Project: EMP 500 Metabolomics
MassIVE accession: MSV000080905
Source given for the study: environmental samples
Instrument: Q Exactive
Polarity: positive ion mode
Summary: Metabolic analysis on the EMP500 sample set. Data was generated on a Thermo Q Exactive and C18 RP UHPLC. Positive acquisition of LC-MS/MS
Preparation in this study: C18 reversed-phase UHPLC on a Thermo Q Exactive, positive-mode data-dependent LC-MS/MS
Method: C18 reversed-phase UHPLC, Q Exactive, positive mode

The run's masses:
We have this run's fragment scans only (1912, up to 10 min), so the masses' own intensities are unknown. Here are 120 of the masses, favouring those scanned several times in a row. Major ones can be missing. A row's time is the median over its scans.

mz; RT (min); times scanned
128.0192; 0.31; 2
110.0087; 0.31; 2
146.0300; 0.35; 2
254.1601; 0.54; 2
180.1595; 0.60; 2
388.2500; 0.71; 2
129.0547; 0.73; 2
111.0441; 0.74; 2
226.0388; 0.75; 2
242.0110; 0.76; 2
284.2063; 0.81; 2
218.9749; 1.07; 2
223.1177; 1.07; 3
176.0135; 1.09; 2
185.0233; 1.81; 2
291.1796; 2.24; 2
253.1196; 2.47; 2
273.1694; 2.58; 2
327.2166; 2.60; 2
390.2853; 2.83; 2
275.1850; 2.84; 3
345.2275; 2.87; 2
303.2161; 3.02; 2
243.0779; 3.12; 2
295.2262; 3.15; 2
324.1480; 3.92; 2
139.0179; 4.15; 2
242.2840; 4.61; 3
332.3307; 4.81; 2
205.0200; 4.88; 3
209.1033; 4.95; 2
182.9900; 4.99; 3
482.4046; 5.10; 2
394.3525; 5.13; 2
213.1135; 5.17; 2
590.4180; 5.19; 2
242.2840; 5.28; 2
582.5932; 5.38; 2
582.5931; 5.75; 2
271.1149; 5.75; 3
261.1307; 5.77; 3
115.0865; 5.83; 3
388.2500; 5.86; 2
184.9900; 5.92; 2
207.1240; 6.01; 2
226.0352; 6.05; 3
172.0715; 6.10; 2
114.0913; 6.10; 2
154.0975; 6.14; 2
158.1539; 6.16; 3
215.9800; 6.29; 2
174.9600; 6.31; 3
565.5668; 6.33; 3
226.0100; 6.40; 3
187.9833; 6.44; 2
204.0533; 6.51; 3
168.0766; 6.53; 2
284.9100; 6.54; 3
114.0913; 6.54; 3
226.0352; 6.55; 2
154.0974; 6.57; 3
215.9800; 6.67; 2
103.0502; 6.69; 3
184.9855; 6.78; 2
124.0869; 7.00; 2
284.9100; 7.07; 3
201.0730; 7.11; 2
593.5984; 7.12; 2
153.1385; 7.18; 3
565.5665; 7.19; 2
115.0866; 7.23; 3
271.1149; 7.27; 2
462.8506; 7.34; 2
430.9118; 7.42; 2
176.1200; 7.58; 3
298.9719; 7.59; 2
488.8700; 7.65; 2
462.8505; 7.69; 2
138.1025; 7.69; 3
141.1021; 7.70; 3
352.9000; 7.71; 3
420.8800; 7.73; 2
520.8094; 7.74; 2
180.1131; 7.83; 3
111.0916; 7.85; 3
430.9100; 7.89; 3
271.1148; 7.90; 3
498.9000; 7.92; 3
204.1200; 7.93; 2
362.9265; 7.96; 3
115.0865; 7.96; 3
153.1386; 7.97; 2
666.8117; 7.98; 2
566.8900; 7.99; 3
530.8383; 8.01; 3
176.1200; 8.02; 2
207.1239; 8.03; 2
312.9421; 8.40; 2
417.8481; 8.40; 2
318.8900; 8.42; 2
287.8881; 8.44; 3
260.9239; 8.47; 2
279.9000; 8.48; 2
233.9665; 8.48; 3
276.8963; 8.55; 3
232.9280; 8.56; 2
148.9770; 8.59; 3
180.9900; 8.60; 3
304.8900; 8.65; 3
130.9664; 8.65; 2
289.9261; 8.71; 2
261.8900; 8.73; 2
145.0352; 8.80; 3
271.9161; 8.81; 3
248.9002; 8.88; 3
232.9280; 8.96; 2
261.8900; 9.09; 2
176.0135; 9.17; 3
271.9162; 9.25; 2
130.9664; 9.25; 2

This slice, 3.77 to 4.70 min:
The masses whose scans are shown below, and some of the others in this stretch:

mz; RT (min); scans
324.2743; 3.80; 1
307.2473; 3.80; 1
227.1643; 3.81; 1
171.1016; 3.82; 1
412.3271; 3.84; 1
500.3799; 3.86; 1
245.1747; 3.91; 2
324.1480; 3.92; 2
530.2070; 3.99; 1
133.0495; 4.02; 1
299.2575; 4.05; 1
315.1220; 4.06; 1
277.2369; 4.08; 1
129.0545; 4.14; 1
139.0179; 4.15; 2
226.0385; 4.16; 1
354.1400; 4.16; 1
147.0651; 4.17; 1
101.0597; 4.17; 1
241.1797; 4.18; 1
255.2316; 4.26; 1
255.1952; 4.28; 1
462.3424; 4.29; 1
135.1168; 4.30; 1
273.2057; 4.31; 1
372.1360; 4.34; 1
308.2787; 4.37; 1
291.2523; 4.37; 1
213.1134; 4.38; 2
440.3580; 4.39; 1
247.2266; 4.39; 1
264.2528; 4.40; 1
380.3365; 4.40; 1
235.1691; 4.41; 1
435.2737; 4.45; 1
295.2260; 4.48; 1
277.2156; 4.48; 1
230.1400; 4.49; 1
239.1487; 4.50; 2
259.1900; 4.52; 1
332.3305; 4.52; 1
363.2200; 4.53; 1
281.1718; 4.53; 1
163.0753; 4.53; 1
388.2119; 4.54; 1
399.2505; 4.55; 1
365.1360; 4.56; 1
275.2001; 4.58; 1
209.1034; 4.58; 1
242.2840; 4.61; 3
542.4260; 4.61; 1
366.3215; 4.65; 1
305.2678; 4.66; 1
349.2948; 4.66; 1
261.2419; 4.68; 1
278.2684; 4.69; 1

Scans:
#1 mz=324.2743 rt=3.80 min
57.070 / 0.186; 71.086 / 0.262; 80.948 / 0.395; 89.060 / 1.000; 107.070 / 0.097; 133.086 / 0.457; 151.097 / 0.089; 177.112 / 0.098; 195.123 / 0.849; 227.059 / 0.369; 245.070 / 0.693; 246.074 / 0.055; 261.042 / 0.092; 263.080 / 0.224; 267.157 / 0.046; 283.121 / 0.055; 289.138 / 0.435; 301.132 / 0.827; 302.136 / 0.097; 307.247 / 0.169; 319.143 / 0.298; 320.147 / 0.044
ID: Ion C16H38NO5+, likely [M+NH4]+ of C16H34O5; structure open. Much of the strong signal is not assigned to this ion.

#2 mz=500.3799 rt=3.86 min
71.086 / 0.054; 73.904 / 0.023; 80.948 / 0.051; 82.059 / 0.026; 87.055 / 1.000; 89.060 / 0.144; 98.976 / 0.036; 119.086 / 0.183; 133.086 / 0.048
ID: Fragments with one fitting formula: 119.086 C9H11+, 89.060 C4H9O2+, 87.055 C3H7N2O+, 71.086 C5H11+. Candidate ion formulas, none certain: C25H50N5O5+ 0.15.

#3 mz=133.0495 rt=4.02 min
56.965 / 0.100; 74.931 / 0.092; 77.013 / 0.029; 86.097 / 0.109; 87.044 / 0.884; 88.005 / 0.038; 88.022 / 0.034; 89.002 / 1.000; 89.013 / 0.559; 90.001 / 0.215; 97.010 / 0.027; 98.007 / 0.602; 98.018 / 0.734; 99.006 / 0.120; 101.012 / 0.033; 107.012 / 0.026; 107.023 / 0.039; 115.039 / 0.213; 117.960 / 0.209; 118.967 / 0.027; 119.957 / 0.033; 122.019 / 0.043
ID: Losses from the precursor: H2O to 115.039, CH2O2 to 87.044. Fragments with one fitting formula: 115.039 C5H7O3+, 87.044 C4H7O2+.

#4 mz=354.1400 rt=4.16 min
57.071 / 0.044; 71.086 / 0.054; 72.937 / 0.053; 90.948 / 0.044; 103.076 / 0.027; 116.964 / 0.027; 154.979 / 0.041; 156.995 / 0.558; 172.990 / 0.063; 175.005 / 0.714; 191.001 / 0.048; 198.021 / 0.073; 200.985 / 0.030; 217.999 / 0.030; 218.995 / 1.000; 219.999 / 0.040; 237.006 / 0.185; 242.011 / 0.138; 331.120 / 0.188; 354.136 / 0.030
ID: Probably not a sample metabolite as such: iron adduct ion, FeC13H32NO4S+. Estimated probability 0.50.

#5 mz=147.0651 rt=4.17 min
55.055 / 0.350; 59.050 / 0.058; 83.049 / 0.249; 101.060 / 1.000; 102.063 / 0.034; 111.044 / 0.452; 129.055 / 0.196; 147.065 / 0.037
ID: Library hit: adipic acid; C6H10O4; [M+H]+; O=C(O)CCCCC(=O)O. (Lipids and lipid-like molecules > Fatty Acyls).
Peak formulas, by exact mass: m/z 147.065 C6H11O4+ (precursor) | m/z 129.055 C6H9O3+ (loss of H2O) | m/z 111.044 C6H7O2+ (loss of 2 H2O) | m/z 101.060 C5H9O2+ (loss of CH2O2) | m/z 83.049 C5H7O+ (loss of CH2O2 + H2O) | m/z 59.050 C3H7O+ (loss of C3H4O3) | m/z 55.055 C4H7+ (loss of C2H4O4)

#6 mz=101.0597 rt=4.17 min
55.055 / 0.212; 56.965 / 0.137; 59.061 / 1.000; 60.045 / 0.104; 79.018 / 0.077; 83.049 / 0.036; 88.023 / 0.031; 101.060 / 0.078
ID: Ion formula C5H9O2+; adduct and structure open. Possibly formed in the source. Much of the strong signal is not assigned to this ion.

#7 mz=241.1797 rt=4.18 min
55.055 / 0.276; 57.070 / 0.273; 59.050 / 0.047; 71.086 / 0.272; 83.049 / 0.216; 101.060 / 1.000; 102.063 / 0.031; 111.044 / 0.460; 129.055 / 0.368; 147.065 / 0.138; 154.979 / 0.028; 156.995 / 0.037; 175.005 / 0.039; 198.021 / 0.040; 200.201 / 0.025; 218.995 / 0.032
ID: Ion formula C14H25O3+; adduct and structure open. Estimated probability 0.99.
Peak formulas, by exact mass: m/z 129.055 C6H9O3+ | m/z 111.044 C6H7O2+ | m/z 101.060 C5H9O2+ | m/z 83.049 C5H7O+ | m/z 71.086 C5H11+ | m/z 59.050 C3H7O+ | m/z 57.070 C4H9+ | m/z 55.055 C4H7+

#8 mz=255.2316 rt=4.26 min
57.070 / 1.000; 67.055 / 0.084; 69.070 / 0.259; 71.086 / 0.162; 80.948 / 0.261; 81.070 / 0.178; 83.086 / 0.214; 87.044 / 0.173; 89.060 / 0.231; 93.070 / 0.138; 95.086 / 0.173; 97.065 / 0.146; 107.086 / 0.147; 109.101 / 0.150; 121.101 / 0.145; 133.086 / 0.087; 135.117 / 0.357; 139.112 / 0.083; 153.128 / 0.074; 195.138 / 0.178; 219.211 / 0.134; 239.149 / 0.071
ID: Ion formula C16H31O2+; adduct and structure open. Estimated probability 1.00.
Peak formulas, by exact mass: m/z 219.211 C16H27+ (loss of 2 H2O) | m/z 153.128 C10H17O+ | m/z 139.112 C9H15O+ | m/z 135.117 C10H15+ | m/z 121.101 C9H13+ | m/z 109.101 C8H13+ | m/z 107.086 C8H11+ | m/z 97.065 C6H9O+ | m/z 95.086 C7H11+ | m/z 93.070 C7H9+ | m/z 87.044 C4H7O2+ | m/z 83.086 C6H11+ | m/z 81.070 C6H9+ | m/z 71.086 C5H11+ | m/z 69.070 C5H9+ | m/z 67.055 C5H7+ | m/z 57.070 C4H9+

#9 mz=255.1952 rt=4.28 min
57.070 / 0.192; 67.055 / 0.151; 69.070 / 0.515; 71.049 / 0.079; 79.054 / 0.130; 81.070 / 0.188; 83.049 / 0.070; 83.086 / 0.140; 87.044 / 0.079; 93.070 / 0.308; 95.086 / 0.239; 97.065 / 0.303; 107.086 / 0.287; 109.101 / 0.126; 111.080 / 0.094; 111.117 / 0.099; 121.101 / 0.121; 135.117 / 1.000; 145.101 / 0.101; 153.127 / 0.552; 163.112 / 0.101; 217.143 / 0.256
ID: Ion formula C15H27O3+; adduct and structure open. Estimated probability 0.99.
Peak formulas, by exact mass: m/z 153.127 C10H17O+ | m/z 135.117 C10H15+ | m/z 121.101 C9H13+ | m/z 111.117 C8H15+ | m/z 111.080 C7H11O+ | m/z 109.101 C8H13+ | m/z 107.086 C8H11+ | m/z 97.065 C6H9O+ | m/z 95.086 C7H11+ | m/z 93.070 C7H9+ | m/z 87.044 C4H7O2+ | m/z 83.086 C6H11+ | m/z 83.049 C5H7O+ | m/z 81.070 C6H9+ | m/z 79.054 C6H7+ | m/z 71.049 C4H7O+ | m/z 69.070 C5H9+ | m/z 67.055 C5H7+ | m/z 57.070 C4H9+
Candidates for C15H28O4 [M+H-H2O]+, with the chance of each: 11-butoxy-11-oxoundecanoic acid, CCCCOC(=O)CCCCCCCCCC(=O)O (in silico): 13% | 11-[(2-methylpropan-2-yl)oxy]-11-oxoundecanoic acid, CC(C)(C)OC(=O)CCCCCCCCCC(=O)O: 3% | not listed: 84%

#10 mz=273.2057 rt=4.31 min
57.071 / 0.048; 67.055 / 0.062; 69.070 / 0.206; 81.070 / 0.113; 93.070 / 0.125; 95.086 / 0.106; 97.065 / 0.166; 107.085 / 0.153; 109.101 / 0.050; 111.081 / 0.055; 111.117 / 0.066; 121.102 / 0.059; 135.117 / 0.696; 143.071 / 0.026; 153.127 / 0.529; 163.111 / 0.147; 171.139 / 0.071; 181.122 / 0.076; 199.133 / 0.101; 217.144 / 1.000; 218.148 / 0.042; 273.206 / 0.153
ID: Ion C15H29O4+, likely [M+H]+ of C15H28O4; structure open. Estimated probability 1.00. Likely class: Fatty Acyls.
Peak formulas, by exact mass: m/z 273.206 C15H29O4+ (precursor) | m/z 217.144 C11H21O4+ (loss of C4H8) | m/z 199.133 C11H19O3+ (loss of C4H10O) | m/z 171.139 C10H19O2+ | m/z 153.127 C10H17O+ | m/z 135.117 C10H15+ | m/z 121.102 C9H13+ | m/z 111.117 C8H15+ | m/z 111.081 C7H11O+ | m/z 109.101 C8H13+ | m/z 107.085 C8H11+ | m/z 97.065 C6H9O+ | m/z 95.086 C7H11+ | m/z 93.070 C7H9+ | m/z 81.070 C6H9+ | m/z 69.070 C5H9+ | m/z 67.055 C5H7+ | m/z 57.071 C4H9+

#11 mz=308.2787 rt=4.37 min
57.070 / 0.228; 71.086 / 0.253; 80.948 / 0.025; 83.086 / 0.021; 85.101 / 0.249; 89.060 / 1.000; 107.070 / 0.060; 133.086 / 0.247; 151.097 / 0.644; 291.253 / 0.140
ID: Ion C16H38NO4+, likely [M+NH4]+ of C16H34O4; structure open. Estimated probability 0.98. Likely class: Organooxygen compounds.
Peak formulas, by exact mass: m/z 291.253 C16H35O4+ (loss of NH3) | m/z 151.097 C6H15O4+ | m/z 107.070 C4H11O3+ | m/z 85.101 C6H13+ | m/z 71.086 C5H11+ | m/z 57.070 C4H9+
Candidates for C16H34O4 [M+NH4]+, with the chance of each: 2-[2-(2-decoxyethoxy)ethoxy]ethanol, CCCCCCCCCCOCCOCCOCCO: 49% | 2-[2-[2-(8-methylnonoxy)ethoxy]ethoxy]ethanol, CC(C)CCCCCCCOCCOCCOCCO: 14% | 2-[2-[2-(3-methylnonoxy)ethoxy]ethoxy]ethanol, CCCCCCC(C)CCOCCOCCOCCO: 6% | 2-[2-[2-(7-methylnonoxy)ethoxy]ethoxy]ethanol, CCC(C)CCCCCCOCCOCCOCCO: 4% | not listed: 27%

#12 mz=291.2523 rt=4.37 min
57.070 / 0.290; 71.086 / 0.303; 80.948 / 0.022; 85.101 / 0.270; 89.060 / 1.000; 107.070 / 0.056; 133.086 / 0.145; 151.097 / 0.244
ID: Appears at about the same time as scan 11, and together they fit one molecule, C16H34O4, as [M+NH4]+ there and [M+H]+ here. Tentatively 2-[2-(2-decoxyethoxy)ethoxy]ethanol, CCCCCCCCCCOCCOCCOCCO or a related isomer (C16H34O4, [M+H]+). Estimated probability 0.54. Likely class: Organooxygen compounds.
Peak formulas, by exact mass: m/z 151.097 C6H15O4+ | m/z 107.070 C4H11O3+ | m/z 85.101 C6H13+ | m/z 71.086 C5H11+ | m/z 57.070 C4H9+

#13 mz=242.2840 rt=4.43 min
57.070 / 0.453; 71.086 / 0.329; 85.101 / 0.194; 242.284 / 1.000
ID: Ion formula C16H36N+; adduct and structure open. Estimated probability 1.00. Likely class: Organonitrogen compounds.
Peak formulas, by exact mass: m/z 242.284 C16H36N+ (precursor) | m/z 85.101 C6H13+ | m/z 71.086 C5H11+ | m/z 57.070 C4H9+

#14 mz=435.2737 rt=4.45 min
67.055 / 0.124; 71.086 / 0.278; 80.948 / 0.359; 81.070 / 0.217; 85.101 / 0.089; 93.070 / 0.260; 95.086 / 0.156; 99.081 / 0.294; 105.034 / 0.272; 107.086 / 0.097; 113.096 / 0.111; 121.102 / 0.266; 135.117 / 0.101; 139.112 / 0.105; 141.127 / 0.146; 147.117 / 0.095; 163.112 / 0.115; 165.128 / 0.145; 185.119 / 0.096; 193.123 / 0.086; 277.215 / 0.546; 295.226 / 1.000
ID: Tentative composition C25H39O6+. Estimated probability 0.58.
Peak formulas, by exact mass: m/z 295.226 C18H31O3+ | m/z 193.123 C12H17O2+ | m/z 165.128 C11H17O+ | m/z 163.112 C11H15O+ | m/z 147.117 C11H15+ | m/z 141.127 C9H17O+ | m/z 139.112 C9H15O+ | m/z 135.117 C10H15+ | m/z 121.102 C9H13+ | m/z 113.096 C7H13O+ | m/z 107.086 C8H11+ | m/z 105.034 C7H5O+ | m/z 99.081 C6H11O+ | m/z 95.086 C7H11+ | m/z 93.070 C7H9+ | m/z 85.101 C6H13+ | m/z 81.070 C6H9+ | m/z 71.086 C5H11+ | m/z 67.055 C5H7+

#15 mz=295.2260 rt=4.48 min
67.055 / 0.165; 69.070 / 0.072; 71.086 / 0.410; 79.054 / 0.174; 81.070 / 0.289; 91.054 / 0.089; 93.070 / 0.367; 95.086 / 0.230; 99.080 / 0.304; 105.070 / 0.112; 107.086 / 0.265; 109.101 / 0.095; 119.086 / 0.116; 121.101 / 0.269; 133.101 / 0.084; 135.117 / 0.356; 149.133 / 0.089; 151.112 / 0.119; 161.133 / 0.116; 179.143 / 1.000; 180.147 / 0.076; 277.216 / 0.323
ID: [M+H]+ of FA 18:3;O, C18H30O3; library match, given at the level the spectrum supports. The places of the oxygens and of any double bond are not determined. (fatty acid).
Peak formulas, by exact mass: m/z 277.216 C18H29O2+ (loss of H2O) | m/z 179.143 C12H19O+ | m/z 161.133 C12H17+ | m/z 151.112 C10H15O+ | m/z 149.133 C11H17+ | m/z 135.117 C10H15+ | m/z 133.101 C10H13+ | m/z 121.101 C9H13+ | m/z 119.086 C9H11+ | m/z 109.101 C8H13+ | m/z 107.086 C8H11+ | m/z 105.070 C8H9+ | m/z 99.080 C6H11O+ | m/z 95.086 C7H11+ | m/z 93.070 C7H9+ | m/z 91.054 C7H7+ | m/z 81.070 C6H9+ | m/z 79.054 C6H7+ | m/z 71.086 C5H11+ | m/z 69.070 C5H9+ | m/z 67.055 C5H7+

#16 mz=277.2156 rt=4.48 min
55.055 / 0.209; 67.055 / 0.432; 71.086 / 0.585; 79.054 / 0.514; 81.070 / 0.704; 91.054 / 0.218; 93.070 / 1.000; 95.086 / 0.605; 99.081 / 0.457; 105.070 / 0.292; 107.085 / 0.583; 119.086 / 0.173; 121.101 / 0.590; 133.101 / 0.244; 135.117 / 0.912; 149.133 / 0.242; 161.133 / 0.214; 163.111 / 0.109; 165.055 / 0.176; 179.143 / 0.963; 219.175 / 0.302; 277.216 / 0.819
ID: Elutes with scan 15, and the two masses fit one molecule, C18H30O3, as [M+H]+ there and [M+H-H2O]+ here. The ion is then C18H29O2+.
Peak formulas, by exact mass: m/z 277.216 C18H29O2+ (precursor) | m/z 219.175 C15H23O+ (loss of C3H6O) | m/z 179.143 C12H19O+ (loss of C6H10O) | m/z 163.111 C11H15O+ | m/z 161.133 C12H17+ | m/z 149.133 C11H17+ | m/z 135.117 C10H15+ | m/z 133.101 C10H13+ | m/z 121.101 C9H13+ | m/z 119.086 C9H11+ | m/z 107.085 C8H11+ | m/z 105.070 C8H9+ | m/z 99.081 C6H11O+ | m/z 95.086 C7H11+ | m/z 93.070 C7H9+ | m/z 91.054 C7H7+ | m/z 81.070 C6H9+ | m/z 79.054 C6H7+ | m/z 71.086 C5H11+ | m/z 67.055 C5H7+ | m/z 55.055 C4H7+

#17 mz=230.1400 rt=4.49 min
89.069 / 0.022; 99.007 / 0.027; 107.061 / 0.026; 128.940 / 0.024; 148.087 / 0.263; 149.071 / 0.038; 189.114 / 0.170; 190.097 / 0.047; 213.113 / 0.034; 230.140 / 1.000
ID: Ion formula C12H16N5+; adduct and structure open. Estimated probability 0.94.
Peak formulas, by exact mass: m/z 230.140 C12H16N5+ (precursor) | m/z 213.113 C12H13N4+ (loss of NH3) | m/z 189.114 C10H13N4+ (loss of C2H3N) | m/z 148.087 C8H10N3+ (loss of C4H6N2) | m/z 107.061 C6H7N2+

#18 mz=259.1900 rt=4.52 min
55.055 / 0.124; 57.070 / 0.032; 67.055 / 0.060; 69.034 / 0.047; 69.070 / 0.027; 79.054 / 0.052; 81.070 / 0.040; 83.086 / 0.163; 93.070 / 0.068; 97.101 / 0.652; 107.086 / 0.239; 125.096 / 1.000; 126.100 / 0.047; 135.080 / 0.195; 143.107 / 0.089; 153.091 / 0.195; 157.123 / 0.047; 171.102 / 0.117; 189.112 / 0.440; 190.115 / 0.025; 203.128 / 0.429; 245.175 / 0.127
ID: Ion C14H27O4+, likely [M+H]+ of C14H26O4; structure open. Estimated probability 0.90. Likely class: Fatty Acyls.
Peak formulas, by exact mass: m/z 245.175 C13H25O4+ (loss of CH2) | m/z 203.128 C10H19O4+ (loss of C4H8) | m/z 189.112 C9H17O4+ (loss of C5H10) | m/z 171.102 C9H15O3+ (loss of C5H12O) | m/z 157.123 C9H17O2+ | m/z 143.107 C8H15O2+ | m/z 135.080 C9H11O+ | m/z 125.096 C8H13O+ | m/z 107.086 C8H11+ | m/z 97.101 C7H13+ | m/z 93.070 C7H9+ | m/z 83.086 C6H11+ | m/z 79.054 C6H7+ | m/z 69.034 C4H5O+ | m/z 67.055 C5H7+ | m/z 55.055 C4H7+
Candidates for C14H26O4 [M+H]+, with the chance of each: 9-(3-methylbutoxy)-9-oxononanoic acid, CC(C)CCOC(=O)CCCCCCCC(=O)O: 33% | 9-oxo-9-pentoxynonanoic acid, CCCCCOC(=O)CCCCCCCC(=O)O: 14% | 8-hexanoyloxyoctanoic acid, CCCCCC(=O)OCCCCCCCC(=O)O (in silico): 4% | not listed: 49%

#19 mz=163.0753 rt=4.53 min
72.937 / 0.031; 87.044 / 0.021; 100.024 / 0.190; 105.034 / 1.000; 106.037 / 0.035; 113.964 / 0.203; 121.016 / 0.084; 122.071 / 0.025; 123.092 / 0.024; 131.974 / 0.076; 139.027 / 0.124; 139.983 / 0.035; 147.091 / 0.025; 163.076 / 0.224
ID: Ion formula C10H11O2+; adduct and structure open. Estimated probability 0.94.
Peak formulas, by exact mass: m/z 163.076 C10H11O2+ (precursor) | m/z 105.034 C7H5O+ (loss of C3H6O)
Candidates, with the chance of each: 3-hydroxypropyl benzoate, O=C(OCCCO)c1ccccc1 as [M+H-H2O]+: 5% | Benzoylacetone, CC(=O)CC(=O)c1ccccc1 as [M+H]+: 5% | Allyl benzoate, C=CCOC(=O)c1ccccc1 as [M+H]+: 4% | not listed: 86%

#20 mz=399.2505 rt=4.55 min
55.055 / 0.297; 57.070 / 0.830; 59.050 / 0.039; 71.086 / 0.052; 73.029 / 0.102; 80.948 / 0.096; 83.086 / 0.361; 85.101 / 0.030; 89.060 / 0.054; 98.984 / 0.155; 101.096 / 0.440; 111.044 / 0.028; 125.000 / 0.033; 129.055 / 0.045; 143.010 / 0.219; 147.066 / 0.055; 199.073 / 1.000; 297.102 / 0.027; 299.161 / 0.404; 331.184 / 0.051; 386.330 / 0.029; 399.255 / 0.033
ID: Best structure, with high confidence: Tri(butoxyethyl)phosphate, CCCCOCCOP(=O)(OCCOCCCC)OCCOCCCC (C18H39O7P, [M+H]+). Estimated probability 0.96. Likely class: Organic phosphoric acids and derivatives.
Peak formulas, by exact mass: m/z 399.255 C18H40O7P+ (precursor) | m/z 299.161 C12H28O6P+ (*OP(=O)(OCCOCCCC)OCCOCCCC) | m/z 199.073 C6H16O5P+ | m/z 147.066 C6H11O4+ | m/z 143.010 C2H8O5P+ | m/z 129.055 C6H9O3+ | m/z 101.096 C6H13O+ (*CCOCCCC) | m/z 98.984 H4O4P+ | m/z 89.060 C4H9O2+ | m/z 83.086 C6H11+ | m/z 73.029 C3H5O2+ | m/z 71.086 C5H11+ | m/z 57.070 C4H9+ (*CCCC) | m/z 55.055 C4H7+
Candidates for C18H39O7P [M+H]+, with the chance of each: Tri(butoxyethyl)phosphate, CCCCOCCOP(=O)(OCCOCCCC)OCCOCCCC: 96% | not listed: 4%

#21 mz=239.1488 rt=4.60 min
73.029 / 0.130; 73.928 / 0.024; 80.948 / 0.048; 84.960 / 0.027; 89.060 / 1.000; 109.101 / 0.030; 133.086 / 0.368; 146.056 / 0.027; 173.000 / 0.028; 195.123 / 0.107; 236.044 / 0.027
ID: Best structure, with high confidence: pentaethylene glycol, OCCOCCOCCOCCOCCO (C10H22O6, [M+H]+). Estimated probability 0.90. Likely class: Organooxygen compounds.
Peak formulas, by exact mass: m/z 195.123 C8H19O5+ (loss of C2H4O) | m/z 133.086 C6H13O3+ (*CCOCCOCCO) | m/z 89.060 C4H9O2+ (*CCOCCO) | m/z 73.029 C3H5O2+
Candidates for C10H22O6 [M+H]+, with the chance of each: pentaethylene glycol, OCCOCCOCCOCCOCCO: 90% | not listed: 10%

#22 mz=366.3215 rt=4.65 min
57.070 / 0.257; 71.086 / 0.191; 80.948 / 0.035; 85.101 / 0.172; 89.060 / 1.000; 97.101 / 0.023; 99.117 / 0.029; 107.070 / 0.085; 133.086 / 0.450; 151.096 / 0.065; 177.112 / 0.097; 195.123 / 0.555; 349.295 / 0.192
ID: Ion C19H44NO5+, likely [M+NH4]+ of C19H40O5; structure open. Estimated probability 0.98. Likely class: Organooxygen compounds.
Peak formulas, by exact mass: m/z 349.295 C19H41O5+ (loss of NH3) | m/z 195.123 C8H19O5+ | m/z 151.096 C6H15O4+ | m/z 107.070 C4H11O3+ | m/z 85.101 C6H13+ | m/z 71.086 C5H11+ | m/z 57.070 C4H9+
Candidates for C19H40O5 [M+NH4]+, with the chance of each: 2-[2-[2-(2-undecoxyethoxy)ethoxy]ethoxy]ethanol, CCCCCCCCCCCOCCOCCOCCOCCO: 49% | not listed: 51%

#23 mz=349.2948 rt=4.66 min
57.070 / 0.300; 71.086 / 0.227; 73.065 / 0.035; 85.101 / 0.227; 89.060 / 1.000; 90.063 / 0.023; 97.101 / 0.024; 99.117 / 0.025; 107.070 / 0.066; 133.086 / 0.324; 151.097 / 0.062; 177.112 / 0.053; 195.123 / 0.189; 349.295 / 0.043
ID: Elutes with scan 22, and together they fit one molecule, C19H40O5, as [M+NH4]+ there and [M+H]+ here. So this ion is probably C19H41O5+.
Peak formulas, by exact mass: m/z 349.295 C19H41O5+ (precursor) | m/z 195.123 C8H19O5+ | m/z 151.097 C6H15O4+ | m/z 107.070 C4H11O3+ | m/z 85.101 C6H13+ | m/z 71.086 C5H11+ | m/z 57.070 C4H9+

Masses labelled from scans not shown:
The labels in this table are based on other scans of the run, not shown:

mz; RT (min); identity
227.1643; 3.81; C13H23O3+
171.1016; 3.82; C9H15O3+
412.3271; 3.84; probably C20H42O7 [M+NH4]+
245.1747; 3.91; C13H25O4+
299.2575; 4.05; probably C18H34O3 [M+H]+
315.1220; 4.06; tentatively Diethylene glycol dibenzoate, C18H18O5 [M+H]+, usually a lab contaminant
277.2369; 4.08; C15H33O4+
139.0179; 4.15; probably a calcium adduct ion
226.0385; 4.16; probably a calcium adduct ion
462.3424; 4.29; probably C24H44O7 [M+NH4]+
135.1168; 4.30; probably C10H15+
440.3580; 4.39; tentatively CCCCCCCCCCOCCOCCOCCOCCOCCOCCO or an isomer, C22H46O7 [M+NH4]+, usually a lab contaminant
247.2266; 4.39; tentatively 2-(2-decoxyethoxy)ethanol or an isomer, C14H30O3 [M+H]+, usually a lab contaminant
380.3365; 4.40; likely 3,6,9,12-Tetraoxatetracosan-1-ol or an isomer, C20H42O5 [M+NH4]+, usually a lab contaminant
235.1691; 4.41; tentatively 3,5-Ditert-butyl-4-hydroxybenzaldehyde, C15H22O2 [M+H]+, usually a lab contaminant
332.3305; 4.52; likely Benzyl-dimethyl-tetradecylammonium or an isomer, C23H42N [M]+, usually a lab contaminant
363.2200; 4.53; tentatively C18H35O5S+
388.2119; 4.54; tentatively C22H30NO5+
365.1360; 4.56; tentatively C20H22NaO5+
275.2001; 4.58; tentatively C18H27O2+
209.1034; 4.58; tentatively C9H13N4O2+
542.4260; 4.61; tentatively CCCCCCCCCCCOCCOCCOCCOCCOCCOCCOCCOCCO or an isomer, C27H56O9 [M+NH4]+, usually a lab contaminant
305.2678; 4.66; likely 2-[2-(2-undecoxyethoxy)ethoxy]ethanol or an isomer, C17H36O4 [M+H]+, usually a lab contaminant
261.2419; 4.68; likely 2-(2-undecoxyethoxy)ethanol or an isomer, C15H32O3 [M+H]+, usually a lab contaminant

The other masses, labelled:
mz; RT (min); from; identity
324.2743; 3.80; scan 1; probably C16H34O5 [M+NH4]+ (the spectrum may be mixed)
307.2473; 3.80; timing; probably [M+H]+ of the molecule that gives 324.2743 (C16H34O5)
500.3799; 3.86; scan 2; not assigned
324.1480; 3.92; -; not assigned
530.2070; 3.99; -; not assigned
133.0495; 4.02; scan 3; not assigned
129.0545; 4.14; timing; probably [M+H-H2O]+ of the molecule that gives 147.0651 (putatively adipic acid)
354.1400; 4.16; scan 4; probably an iron adduct ion
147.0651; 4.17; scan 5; putatively adipic acid, C6H10O4 [M+H]+
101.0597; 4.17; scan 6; probably C5H9O2+ (the spectrum may be mixed)
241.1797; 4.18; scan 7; C14H25O3+
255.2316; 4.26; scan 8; C16H31O2+
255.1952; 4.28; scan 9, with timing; probably [M+H-H2O]+ of the molecule that gives 273.2057 (C15H28O4)
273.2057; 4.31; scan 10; probably C15H28O4 [M+H]+
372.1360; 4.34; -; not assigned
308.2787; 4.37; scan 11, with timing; probably [M+NH4]+ of the molecule that gives 291.2523 (tentatively 2-[2-(2-decoxyethoxy)ethoxy]ethanol or an isomer), usually a lab contaminant
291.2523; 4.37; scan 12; tentatively 2-[2-(2-decoxyethoxy)ethoxy]ethanol or an isomer, C16H34O4 [M+H]+, usually a lab contaminant
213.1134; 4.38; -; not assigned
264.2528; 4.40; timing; probably [M+NH4]+ of the molecule that gives 247.2266 (tentatively 2-(2-decoxyethoxy)ethanol or an isomer), usually a lab contaminant
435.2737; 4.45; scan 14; tentatively C25H39O6+
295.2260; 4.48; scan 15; putatively FA 18:3;O, C18H30O3 [M+H]+
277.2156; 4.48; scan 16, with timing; probably [M+H-H2O]+ of the molecule that gives 295.2260 (putatively FA 18:3;O)
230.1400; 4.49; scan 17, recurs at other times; C12H16N5+ (perhaps background, or a peak's tail)
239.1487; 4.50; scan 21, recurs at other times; pentaethylene glycol, C10H22O6 [M+H]+, usually a lab contaminant (perhaps background, or a peak's tail)
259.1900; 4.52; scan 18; probably C14H26O4 [M+H]+
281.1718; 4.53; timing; probably [M+Na]+ of the molecule that gives 259.1900 (C14H26O4)
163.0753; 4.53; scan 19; C10H11O2+
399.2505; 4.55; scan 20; Tri(butoxyethyl)phosphate, C18H39O7P [M+H]+, usually a lab contaminant
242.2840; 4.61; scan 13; C16H36N+
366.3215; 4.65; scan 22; probably C19H40O5 [M+NH4]+
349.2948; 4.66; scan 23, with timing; probably [M+H]+ of the molecule that gives 366.3215 (C19H40O5)
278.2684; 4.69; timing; probably [M+NH4]+ of the molecule that gives 261.2419 (likely 2-(2-undecoxyethoxy)ethanol or an isomer), usually a lab contaminant

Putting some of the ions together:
- At 3.80 min, 2 masses probably come from one molecule, C16H34O5: 324.2743 [M+NH4]+ and 307.2473 [M+H]+.
- At 4.17 min, 2 masses probably come from one molecule, putatively adipic acid (C6H10O4): 147.0651 [M+H]+ and 129.0545 [M+H-H2O]+.
- At 4.31 min, 2 masses probably come from one molecule, C15H28O4: 273.2057 [M+H]+ and 255.1952 [M+H-H2O]+.
- At 4.37 min, 2 masses probably come from one molecule, tentatively 2-[2-(2-decoxyethoxy)ethoxy]ethanol or an isomer (C16H34O4), usually a lab contaminant: 291.2523 [M+H]+ and 308.2787 [M+NH4]+.
- At 4.39 min, 2 masses probably come from one molecule, tentatively 2-(2-decoxyethoxy)ethanol or an isomer (C14H30O3), usually a lab contaminant: 247.2266 [M+H]+ and 264.2528 [M+NH4]+.
- At 4.48 min, 2 masses probably come from one molecule, putatively FA 18:3;O (C18H30O3): 295.2260 [M+H]+ and 277.2156 [M+H-H2O]+.
- At 4.52 min, 2 masses probably come from one molecule, C14H26O4: 259.1900 [M+H]+ and 281.1718 [M+Na]+.
- At 4.65 min, 2 masses probably come from one molecule, C19H40O5: 366.3215 [M+NH4]+ and 349.2948 [M+H]+.
- At 4.68 min, 2 masses probably come from one molecule, likely 2-(2-undecoxyethoxy)ethanol or an isomer (C15H32O3), usually a lab contaminant: 261.2419 [M+H]+ and 278.2684 [M+NH4]+.